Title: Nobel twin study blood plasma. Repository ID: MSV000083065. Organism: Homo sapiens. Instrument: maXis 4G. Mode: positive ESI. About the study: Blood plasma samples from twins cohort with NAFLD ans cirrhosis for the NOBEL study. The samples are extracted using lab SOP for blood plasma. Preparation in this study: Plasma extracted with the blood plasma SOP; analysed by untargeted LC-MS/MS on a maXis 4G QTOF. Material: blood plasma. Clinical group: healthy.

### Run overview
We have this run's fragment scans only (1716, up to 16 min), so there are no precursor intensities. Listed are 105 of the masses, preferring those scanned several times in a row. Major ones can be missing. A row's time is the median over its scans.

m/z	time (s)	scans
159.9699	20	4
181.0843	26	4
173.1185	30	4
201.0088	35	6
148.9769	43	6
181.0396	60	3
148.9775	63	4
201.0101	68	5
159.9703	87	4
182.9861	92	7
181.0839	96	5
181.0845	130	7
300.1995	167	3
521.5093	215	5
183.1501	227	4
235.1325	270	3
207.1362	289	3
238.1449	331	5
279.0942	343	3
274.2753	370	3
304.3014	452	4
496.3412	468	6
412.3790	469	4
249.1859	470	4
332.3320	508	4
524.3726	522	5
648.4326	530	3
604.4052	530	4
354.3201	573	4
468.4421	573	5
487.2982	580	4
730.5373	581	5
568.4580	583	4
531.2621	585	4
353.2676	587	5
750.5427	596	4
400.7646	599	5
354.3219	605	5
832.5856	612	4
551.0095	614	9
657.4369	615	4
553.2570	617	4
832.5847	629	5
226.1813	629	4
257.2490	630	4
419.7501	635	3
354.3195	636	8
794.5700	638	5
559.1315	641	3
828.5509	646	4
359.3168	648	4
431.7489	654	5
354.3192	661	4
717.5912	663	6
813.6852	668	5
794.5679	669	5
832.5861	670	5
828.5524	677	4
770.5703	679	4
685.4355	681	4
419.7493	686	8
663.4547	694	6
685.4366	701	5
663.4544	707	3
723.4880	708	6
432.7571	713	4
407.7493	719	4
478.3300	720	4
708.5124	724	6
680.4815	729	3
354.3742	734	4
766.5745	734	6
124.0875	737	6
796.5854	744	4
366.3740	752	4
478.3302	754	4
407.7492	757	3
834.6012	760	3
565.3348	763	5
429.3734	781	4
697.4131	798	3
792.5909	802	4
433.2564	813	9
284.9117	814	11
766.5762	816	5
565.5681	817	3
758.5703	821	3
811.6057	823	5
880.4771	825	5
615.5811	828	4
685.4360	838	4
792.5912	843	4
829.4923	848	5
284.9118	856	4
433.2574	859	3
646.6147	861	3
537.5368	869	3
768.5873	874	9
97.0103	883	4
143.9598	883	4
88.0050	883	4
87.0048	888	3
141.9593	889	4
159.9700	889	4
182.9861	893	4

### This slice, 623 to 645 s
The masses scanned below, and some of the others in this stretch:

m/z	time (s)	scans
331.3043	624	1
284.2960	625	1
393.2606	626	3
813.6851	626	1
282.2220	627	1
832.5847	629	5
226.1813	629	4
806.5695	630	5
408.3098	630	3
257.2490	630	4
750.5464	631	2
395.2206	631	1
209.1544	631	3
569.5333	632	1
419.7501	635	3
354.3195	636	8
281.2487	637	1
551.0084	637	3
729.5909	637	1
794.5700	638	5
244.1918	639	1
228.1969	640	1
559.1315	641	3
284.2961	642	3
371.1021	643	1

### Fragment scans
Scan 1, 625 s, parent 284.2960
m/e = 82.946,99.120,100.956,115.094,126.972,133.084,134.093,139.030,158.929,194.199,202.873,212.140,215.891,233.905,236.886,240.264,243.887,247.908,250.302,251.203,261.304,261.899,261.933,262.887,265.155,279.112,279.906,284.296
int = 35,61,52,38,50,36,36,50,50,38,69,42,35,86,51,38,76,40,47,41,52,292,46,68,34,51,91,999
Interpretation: Best ion formula, uncertain: C18H38NO+. This scan alone may not settle the call.

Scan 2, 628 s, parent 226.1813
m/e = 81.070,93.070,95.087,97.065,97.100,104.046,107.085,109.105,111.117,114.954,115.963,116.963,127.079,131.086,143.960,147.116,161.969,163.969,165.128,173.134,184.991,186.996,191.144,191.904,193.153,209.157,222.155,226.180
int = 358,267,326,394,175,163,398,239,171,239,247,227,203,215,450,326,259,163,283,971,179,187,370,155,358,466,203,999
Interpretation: The ion is C13H24NO2+. This scan alone may not settle the call.

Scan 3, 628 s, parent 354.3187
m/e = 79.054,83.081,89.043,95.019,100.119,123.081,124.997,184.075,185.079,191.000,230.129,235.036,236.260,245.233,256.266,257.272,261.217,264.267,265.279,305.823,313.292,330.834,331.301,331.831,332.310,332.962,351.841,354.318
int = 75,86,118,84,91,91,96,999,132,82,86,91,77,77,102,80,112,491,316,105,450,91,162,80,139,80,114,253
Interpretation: No formula scored well. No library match.

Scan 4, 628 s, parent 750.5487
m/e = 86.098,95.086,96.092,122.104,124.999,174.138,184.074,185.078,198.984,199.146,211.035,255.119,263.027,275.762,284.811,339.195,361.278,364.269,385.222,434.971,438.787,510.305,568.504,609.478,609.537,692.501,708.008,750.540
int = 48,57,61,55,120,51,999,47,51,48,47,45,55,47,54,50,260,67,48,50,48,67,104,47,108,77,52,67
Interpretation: Best ion formula, uncertain: C40H81NO7PS+.

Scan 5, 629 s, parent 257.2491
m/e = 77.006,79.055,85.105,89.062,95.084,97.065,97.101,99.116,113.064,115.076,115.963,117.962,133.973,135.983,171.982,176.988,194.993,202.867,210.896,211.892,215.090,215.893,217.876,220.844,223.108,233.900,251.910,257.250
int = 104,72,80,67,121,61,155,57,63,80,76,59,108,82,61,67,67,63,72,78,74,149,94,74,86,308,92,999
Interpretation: No formula scored well. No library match.

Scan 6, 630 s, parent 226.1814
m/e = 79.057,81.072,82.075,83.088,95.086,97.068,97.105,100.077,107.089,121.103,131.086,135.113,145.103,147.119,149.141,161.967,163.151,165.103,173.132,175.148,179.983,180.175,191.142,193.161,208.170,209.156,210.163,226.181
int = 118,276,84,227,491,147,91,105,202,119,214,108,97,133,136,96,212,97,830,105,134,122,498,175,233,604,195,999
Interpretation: The ion is C13H24NO2+. This scan alone may not settle the call.

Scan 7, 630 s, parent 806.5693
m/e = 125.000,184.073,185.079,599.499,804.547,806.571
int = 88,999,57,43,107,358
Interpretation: Ion C46H81NO8P+, likely [M+H]+ of C46H80NO8P; structure open. Likely class: Glycerophospholipids. This scan alone may not settle the call.
Assigned peaks:
  125.000 = C2H6O4P+
  184.073 = C5H15NO4P+
  806.571 = precursor

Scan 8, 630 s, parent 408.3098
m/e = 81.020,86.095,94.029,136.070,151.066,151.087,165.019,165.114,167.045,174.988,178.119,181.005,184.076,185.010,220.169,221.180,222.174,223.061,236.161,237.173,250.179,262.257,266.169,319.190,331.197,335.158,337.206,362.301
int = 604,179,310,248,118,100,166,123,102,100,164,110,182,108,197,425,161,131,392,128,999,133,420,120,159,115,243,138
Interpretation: Best ion formula, uncertain: C24H42NO4+. This scan alone may not settle the call.

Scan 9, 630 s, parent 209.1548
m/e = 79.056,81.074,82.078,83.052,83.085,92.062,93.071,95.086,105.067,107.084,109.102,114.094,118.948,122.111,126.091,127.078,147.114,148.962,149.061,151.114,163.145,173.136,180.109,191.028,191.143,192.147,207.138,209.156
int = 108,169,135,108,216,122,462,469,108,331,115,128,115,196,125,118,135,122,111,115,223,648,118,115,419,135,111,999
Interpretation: No formula scored well. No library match.

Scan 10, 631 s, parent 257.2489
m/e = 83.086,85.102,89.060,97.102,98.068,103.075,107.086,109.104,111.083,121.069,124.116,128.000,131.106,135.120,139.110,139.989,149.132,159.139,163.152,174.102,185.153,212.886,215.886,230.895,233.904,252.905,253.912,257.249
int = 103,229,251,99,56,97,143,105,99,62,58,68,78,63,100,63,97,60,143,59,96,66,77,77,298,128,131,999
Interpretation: No formula scored well. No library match.

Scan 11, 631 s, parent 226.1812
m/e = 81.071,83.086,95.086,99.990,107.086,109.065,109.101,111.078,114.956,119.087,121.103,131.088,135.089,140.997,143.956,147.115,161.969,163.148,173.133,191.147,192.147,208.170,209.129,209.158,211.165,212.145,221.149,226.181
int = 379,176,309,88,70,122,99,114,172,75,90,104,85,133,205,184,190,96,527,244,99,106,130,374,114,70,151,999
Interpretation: Best ion formula, uncertain: C13H24NO2+.

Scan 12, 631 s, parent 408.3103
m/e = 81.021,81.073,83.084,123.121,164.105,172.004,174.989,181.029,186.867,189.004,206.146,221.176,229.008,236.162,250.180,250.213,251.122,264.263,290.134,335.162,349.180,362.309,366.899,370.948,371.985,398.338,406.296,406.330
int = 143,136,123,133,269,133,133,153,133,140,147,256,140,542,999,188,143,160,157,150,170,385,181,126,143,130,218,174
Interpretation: Best ion formula, uncertain: C24H42NO4+. Much of the strong signal is not assigned to this ion.

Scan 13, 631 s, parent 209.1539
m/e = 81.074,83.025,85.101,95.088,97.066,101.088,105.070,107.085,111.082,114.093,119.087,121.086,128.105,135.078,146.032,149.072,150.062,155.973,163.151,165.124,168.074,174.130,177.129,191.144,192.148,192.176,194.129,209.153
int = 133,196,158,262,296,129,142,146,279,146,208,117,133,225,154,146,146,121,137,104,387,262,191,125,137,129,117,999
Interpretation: Best ion formula, uncertain: C13H21O2+. Much of the strong signal is not assigned to this ion.

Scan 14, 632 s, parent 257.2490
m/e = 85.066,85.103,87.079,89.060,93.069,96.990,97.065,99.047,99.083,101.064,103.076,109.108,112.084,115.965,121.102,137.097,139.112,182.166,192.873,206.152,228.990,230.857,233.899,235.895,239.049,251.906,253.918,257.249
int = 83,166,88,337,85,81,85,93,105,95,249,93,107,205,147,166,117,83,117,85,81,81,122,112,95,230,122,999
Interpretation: The ion is C16H33O2+. This scan alone may not settle the call.

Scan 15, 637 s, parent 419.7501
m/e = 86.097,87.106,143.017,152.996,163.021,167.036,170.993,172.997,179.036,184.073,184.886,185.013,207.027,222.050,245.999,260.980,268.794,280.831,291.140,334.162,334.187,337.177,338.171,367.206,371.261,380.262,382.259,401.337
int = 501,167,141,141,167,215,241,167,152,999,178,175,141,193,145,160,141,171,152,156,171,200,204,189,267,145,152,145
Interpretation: No formula scored well. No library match.

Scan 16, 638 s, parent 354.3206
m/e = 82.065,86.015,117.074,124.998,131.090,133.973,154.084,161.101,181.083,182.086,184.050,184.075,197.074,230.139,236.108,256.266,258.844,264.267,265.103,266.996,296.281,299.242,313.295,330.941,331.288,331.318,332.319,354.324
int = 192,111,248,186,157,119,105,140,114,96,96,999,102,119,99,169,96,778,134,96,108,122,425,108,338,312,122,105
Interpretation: No formula scored well. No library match.

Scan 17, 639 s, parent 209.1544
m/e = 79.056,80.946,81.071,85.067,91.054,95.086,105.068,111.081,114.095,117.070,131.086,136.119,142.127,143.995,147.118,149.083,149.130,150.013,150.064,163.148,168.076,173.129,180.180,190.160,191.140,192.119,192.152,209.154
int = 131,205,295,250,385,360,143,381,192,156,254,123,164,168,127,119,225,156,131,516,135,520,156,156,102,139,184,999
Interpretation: Best ion formula, uncertain: C13H21O2+.

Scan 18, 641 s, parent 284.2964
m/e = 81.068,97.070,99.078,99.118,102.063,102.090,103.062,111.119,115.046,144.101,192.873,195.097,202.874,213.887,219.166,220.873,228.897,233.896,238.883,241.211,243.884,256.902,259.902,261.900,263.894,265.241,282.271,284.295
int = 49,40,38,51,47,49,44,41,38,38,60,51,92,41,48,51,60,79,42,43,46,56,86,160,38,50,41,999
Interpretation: Best ion formula, uncertain: C18H38NO+. This scan alone may not settle the call.

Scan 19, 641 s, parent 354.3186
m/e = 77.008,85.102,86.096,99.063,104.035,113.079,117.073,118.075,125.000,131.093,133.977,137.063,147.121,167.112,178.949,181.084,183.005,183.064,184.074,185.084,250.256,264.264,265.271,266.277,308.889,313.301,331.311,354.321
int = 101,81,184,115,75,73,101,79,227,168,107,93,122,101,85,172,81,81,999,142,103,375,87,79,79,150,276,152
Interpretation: No formula scored well. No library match.

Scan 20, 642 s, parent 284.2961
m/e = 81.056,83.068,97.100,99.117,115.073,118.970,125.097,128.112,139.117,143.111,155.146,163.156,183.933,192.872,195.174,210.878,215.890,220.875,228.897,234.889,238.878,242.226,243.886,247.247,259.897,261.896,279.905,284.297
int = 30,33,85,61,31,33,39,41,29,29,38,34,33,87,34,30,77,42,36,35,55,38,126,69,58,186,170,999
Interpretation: Best ion formula, uncertain: C18H38NO+. This scan alone may not settle the call.

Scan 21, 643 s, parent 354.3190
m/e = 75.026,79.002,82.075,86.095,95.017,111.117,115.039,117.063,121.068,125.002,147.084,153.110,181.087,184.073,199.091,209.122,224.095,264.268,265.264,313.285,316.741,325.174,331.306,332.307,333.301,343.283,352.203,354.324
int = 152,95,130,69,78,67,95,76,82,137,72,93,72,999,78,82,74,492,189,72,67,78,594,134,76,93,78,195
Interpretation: No formula scored well. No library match.

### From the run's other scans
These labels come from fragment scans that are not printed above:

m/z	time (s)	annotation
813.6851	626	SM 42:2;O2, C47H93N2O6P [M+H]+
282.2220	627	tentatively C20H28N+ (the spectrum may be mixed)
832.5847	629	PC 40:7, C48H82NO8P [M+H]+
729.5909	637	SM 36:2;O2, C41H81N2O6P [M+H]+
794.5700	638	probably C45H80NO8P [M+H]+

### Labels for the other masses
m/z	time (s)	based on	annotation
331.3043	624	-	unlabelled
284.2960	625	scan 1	tentatively C18H38NO+
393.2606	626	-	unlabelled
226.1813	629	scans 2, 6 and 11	probably C13H24NO2+
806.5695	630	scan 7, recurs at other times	probably C46H80NO8P [M+H]+ (perhaps background, or a peak's tail)
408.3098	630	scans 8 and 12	tentatively C24H42NO4+
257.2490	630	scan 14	probably C16H33O2+
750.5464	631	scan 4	tentatively C40H81NO7PS+
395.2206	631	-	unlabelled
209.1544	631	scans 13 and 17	tentatively C13H21O2+ (the spectrum may be mixed)
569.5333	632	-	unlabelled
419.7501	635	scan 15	unlabelled
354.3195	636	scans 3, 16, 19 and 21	unlabelled
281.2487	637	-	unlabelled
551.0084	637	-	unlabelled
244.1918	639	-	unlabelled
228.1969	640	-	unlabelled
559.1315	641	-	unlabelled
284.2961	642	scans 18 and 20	tentatively C18H38NO+
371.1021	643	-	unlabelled